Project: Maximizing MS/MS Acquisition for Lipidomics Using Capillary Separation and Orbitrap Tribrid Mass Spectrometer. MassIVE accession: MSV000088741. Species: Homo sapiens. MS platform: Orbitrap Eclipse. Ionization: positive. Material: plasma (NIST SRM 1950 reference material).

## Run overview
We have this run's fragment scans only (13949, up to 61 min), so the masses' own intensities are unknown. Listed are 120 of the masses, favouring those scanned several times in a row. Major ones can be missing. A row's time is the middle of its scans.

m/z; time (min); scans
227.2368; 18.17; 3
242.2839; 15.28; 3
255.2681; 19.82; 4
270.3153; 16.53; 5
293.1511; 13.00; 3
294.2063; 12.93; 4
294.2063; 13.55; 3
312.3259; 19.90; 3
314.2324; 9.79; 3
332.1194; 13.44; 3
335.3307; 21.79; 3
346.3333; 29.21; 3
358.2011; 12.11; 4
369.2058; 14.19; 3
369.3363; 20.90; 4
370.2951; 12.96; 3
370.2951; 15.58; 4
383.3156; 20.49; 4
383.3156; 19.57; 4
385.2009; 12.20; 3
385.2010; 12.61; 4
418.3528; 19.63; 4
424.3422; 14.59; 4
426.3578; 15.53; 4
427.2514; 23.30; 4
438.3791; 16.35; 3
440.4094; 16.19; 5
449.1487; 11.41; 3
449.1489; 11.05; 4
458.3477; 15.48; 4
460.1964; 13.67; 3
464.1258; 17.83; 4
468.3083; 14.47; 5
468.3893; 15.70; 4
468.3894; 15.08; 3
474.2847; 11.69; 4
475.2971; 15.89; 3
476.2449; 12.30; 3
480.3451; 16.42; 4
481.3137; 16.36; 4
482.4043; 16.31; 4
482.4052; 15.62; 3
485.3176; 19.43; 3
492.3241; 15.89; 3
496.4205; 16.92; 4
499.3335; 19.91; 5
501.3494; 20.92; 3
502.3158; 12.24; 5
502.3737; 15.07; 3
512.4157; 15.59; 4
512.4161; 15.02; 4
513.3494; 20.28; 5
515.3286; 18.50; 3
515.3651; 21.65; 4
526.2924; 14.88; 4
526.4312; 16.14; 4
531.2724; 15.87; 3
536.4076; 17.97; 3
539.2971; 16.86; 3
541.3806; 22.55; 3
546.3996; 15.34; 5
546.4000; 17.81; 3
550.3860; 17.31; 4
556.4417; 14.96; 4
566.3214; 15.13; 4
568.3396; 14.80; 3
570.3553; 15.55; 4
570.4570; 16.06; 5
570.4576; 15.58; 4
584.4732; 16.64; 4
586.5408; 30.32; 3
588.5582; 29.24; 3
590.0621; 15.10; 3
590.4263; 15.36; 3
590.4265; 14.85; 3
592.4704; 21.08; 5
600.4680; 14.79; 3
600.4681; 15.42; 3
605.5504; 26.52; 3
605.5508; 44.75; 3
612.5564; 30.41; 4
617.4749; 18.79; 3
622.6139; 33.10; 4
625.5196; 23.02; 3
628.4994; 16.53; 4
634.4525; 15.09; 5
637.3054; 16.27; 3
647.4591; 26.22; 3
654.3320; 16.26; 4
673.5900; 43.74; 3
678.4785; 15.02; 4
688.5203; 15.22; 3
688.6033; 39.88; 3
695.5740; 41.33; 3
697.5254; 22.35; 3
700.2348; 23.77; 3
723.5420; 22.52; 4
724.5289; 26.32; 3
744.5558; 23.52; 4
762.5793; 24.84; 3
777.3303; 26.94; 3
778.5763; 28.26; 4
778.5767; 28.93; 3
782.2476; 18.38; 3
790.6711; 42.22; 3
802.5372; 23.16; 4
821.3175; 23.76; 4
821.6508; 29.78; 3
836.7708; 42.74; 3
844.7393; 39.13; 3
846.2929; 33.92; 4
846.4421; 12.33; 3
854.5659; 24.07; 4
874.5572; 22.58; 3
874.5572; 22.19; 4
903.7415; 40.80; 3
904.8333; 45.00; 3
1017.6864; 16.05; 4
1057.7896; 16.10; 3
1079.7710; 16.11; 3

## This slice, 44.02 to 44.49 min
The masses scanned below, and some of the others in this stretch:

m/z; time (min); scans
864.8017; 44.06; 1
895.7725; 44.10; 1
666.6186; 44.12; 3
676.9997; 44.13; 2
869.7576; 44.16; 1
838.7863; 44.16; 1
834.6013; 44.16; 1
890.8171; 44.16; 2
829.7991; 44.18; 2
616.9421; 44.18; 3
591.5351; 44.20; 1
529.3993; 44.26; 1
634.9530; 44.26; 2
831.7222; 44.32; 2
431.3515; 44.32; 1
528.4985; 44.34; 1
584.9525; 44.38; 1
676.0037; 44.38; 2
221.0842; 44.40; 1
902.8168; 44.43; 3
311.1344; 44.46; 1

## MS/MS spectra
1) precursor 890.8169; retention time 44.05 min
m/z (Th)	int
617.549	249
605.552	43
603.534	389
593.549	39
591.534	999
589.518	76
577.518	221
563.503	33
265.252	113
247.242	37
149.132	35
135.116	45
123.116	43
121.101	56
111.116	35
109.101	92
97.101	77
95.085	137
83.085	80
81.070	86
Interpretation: triacylglycerol; TG 53:2; C56H104O6; [M+NH4]+. Only the total of carbons and double bonds is known.
Peak formulas, by exact mass: m/z 617.549 C40H73O4+; m/z 603.534 C39H71O4+; m/z 591.534 C38H71O4+; m/z 589.518 C38H69O4+; m/z 577.518 C37H69O4+; m/z 265.252 C18H33O+; m/z 135.116 C10H15+; m/z 123.116 C9H15+; m/z 121.101 C9H13+; m/z 109.101 C8H13+; m/z 97.101 C7H13+; m/z 95.085 C7H11+; m/z 83.085 C6H11+; m/z 81.070 C6H9+

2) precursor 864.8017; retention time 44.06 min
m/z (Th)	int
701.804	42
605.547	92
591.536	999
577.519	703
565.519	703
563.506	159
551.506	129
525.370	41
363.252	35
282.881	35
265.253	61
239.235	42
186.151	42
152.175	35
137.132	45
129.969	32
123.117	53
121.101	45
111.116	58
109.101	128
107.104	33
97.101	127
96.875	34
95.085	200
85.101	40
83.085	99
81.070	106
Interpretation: [M+NH4]+ of TG 51:1, C54H102O6 (rule-based lipid annotation). Sum composition; the individual chains are not resolved.
Peak formulas, by exact mass: m/z 605.547 C39H73O4+; m/z 577.519 C37H69O4+; m/z 565.519 C36H69O4+; m/z 265.253 C18H33O+; m/z 137.132 C10H17+; m/z 123.117 C9H15+; m/z 121.101 C9H13+; m/z 111.116 C8H15+; m/z 109.101 C8H13+; m/z 97.101 C7H13+; m/z 95.085 C7H11+; m/z 85.101 C6H13+; m/z 83.085 C6H11+; m/z 81.070 C6H9+

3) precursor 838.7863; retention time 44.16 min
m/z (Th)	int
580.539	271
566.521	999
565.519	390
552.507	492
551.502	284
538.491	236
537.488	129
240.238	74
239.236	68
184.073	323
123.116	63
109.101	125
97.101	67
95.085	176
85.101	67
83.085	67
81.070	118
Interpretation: [M+NH4]+ of TG 49:0, C52H100O6 (rule-based lipid annotation). Only the total of carbons and double bonds is known.
Peak formulas, by exact mass: m/z 565.519 C36H69O4+; m/z 551.502 C35H67O4+; m/z 239.236 C16H31O+; m/z 123.116 C9H15+; m/z 109.101 C8H13+; m/z 97.101 C7H13+; m/z 95.085 C7H11+; m/z 85.101 C6H13+; m/z 83.085 C6H11+; m/z 81.070 C6H9+

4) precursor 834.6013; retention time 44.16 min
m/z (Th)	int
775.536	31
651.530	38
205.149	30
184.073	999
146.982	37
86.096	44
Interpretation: Lipid PC 40:6 (C48H84NO8P, [M+H]+); chains and positions are not fixed. Confidence 0.95.
Peak formulas, by exact mass: m/z 184.073 C5H15NO4P+; m/z 86.096 C5H12N+

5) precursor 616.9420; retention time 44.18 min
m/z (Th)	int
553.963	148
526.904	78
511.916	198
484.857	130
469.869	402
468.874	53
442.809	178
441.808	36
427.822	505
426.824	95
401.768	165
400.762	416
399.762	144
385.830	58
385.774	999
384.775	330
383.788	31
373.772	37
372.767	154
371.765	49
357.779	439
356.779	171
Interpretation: Reads as inorganic or metal-containing ion. Confidence 0.80.

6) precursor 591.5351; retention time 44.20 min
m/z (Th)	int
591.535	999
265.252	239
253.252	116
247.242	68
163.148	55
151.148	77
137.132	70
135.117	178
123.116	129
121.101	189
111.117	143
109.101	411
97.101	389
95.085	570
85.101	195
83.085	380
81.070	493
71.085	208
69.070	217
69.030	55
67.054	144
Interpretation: C38H71O4+; most likely C38H72O5 as [M+H-H2O]+. No structure assigned. Confidence 0.90. Likely class: Glycerolipids.
Peak formulas, by exact mass: m/z 591.535 C38H71O4+ precursor; m/z 265.252 C18H33O+; m/z 253.252 C17H33O+; m/z 247.242 C18H31+; m/z 163.148 C12H19+; m/z 151.148 C11H19+; m/z 137.132 C10H17+; m/z 135.117 C10H15+; m/z 123.116 C9H15+; m/z 121.101 C9H13+; m/z 111.117 C8H15+; m/z 109.101 C8H13+; m/z 97.101 C7H13+; m/z 95.085 C7H11+; m/z 85.101 C6H13+; m/z 83.085 C6H11+; m/z 81.070 C6H9+; m/z 71.085 C5H11+; m/z 69.070 C5H9+; m/z 67.054 C5H7+

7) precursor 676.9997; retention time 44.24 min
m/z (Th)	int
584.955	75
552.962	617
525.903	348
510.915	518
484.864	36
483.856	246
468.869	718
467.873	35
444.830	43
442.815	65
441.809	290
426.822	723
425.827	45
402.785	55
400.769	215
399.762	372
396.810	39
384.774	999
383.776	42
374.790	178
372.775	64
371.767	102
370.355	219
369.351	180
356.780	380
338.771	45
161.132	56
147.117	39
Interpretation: Reads as inorganic or metal-containing ion. Confidence 0.80.

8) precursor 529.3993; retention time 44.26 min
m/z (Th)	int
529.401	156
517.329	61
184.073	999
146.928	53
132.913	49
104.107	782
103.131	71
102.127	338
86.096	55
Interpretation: Fragments with one fitting formula: 104.107 C5H14NO+, 102.127 C6H16N+, 86.096 C5H12N+. Often a marker: 104.107 (choline); isomers are possible. Formula candidates: C32H53N2O4+ 0.33. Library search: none.

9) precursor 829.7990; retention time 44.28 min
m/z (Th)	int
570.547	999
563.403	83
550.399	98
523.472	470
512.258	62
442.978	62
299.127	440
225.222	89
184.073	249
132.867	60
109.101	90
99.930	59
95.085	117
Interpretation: Fragments with one fitting formula: 109.101 C8H13+, 95.085 C7H11+. No confident formula. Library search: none.

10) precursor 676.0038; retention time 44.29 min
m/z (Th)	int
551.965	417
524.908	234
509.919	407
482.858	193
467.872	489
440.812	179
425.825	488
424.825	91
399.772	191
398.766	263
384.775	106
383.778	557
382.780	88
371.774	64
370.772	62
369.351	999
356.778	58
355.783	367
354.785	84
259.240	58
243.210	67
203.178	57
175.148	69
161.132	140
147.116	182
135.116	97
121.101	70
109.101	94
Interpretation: Reads as inorganic or metal-containing ion. Confidence 0.80.

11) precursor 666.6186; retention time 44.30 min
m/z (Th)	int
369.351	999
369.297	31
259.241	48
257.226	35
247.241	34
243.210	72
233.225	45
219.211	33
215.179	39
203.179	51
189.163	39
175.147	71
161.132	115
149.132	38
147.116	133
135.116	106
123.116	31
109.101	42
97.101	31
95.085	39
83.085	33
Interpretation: [M+NH4]+ of CE 18:2, C45H76O2 (rule-based lipid annotation). Double-bond position and branching are not determined.
Peak formulas, by exact mass: m/z 369.351 C27H45+; m/z 259.241 C19H31+; m/z 243.210 C18H27+; m/z 233.225 C17H29+; m/z 203.179 C15H23+; m/z 175.147 C13H19+; m/z 161.132 C12H17+; m/z 147.116 C11H15+; m/z 135.116 C10H15+; m/z 109.101 C8H13+

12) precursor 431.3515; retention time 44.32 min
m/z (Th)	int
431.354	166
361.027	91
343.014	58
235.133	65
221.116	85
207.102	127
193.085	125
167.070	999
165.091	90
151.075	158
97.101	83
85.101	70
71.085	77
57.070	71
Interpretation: C28H47O3+; most likely C28H46O3 as [M+H]+. No structure assigned. Confidence 0.73.
Peak formulas, by exact mass: m/z 431.354 C28H47O3+ precursor; m/z 235.133 C14H19O3+; m/z 221.116 C13H17O3+; m/z 193.085 C11H13O3+; m/z 167.070 C9H11O3+; m/z 165.091 C10H13O2+; m/z 151.075 C9H11O2+; m/z 97.101 C7H13+; m/z 85.101 C6H13+; m/z 71.085 C5H11+; m/z 57.070 C4H9+
Candidates for C28H46O3 [M+H]+, with the chance of each: CC(=CCC1=C(O)C(C)=C(C)C(=O)C1=O)CCCC(C)CCCC(C)CCCC(C)C, p=25%; CC1=C(C)C2=C(CCC(C)(CCCC(C)CCCC(C)CCCC(C)C)O2)C(=O)C1=O, p=19%; 2-hexadecyl-2,7,8-trimethyl-3,4-dihydrochromene-5,6-dione, CCCCCCCCCCCCCCCCC1(C)CCC2=C(O1)C(C)=C(C)C(=O)C2=O, p=3%; other, p=53%

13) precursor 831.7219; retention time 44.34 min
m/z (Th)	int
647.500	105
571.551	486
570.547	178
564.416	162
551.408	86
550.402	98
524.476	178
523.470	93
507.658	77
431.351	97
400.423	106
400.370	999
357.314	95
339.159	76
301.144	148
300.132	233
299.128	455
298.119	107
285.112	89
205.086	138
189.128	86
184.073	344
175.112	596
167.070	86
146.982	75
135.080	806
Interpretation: Fragments with one fitting formula: 167.070 C9H11O3+, 135.080 C9H11O+. No confident formula. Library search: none.

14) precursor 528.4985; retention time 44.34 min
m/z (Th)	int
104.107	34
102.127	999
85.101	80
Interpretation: Fragments with one fitting formula: 102.127 C6H16N+, 85.101 C6H13+. Formula candidates: C32H66NO4+ 0.83. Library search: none.

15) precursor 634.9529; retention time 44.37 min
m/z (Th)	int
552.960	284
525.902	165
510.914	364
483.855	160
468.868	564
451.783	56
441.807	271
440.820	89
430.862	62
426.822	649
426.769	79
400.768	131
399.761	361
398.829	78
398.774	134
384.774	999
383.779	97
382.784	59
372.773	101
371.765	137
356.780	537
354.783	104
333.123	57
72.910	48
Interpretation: Reads as inorganic or metal-containing ion. Confidence 0.80.

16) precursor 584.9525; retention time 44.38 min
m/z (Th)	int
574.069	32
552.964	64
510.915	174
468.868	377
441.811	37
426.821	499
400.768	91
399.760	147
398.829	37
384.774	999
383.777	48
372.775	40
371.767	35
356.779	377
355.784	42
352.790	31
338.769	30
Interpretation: Reads as inorganic or metal-containing ion. Confidence 0.80.

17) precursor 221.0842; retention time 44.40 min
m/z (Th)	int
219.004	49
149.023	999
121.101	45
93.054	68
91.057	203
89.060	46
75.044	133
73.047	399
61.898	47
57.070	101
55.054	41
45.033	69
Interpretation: Fragments with one fitting formula: 93.054 C3H9O3+, 75.044 C3H7O2+, 57.070 C4H9+, 45.033 C2H5O+. No confident formula. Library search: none.

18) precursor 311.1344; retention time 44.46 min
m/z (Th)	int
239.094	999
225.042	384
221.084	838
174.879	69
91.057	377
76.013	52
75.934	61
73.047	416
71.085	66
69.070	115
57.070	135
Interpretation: Reads as siloxane background ion. Confidence 0.95.

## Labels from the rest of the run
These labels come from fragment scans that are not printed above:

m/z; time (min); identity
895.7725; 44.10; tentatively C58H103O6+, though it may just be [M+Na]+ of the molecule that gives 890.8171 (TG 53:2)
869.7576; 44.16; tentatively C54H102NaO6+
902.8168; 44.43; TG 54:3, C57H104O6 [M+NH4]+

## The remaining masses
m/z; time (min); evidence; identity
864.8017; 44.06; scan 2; TG 51:1, C54H102O6 [M+NH4]+
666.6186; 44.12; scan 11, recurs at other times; CE 18:2, C45H76O2 [M+NH4]+ (perhaps background, or a peak's tail)
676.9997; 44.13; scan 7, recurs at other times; probably an inorganic or metal-containing ion (perhaps background, or a peak's tail)
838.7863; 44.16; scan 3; TG 49:0, C52H100O6 [M+NH4]+
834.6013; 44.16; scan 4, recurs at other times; PC 40:6, C48H84NO8P [M+H]+ (perhaps background, or a peak's tail)
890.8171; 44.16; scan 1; TG 53:2, C56H104O6 [M+NH4]+
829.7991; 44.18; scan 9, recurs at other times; unlabelled (perhaps background, or a peak's tail)
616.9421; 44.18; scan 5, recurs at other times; probably an inorganic or metal-containing ion (perhaps background, or a peak's tail)
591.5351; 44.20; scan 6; probably C38H72O5 [M+H-H2O]+
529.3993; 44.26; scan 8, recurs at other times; unlabelled (perhaps background, or a peak's tail)
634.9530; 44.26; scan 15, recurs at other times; probably an inorganic or metal-containing ion (perhaps background, or a peak's tail)
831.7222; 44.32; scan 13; unlabelled
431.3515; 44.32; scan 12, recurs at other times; probably C28H46O3 [M+H]+ (perhaps background, or a peak's tail)
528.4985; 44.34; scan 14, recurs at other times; unlabelled (perhaps background, or a peak's tail)
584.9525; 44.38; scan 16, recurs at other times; probably an inorganic or metal-containing ion (perhaps background, or a peak's tail)
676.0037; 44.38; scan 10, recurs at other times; probably an inorganic or metal-containing ion (perhaps background, or a peak's tail)
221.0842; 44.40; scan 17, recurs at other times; unlabelled (perhaps background, or a peak's tail)
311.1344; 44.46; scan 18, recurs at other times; probably a siloxane background ion (perhaps background, or a peak's tail)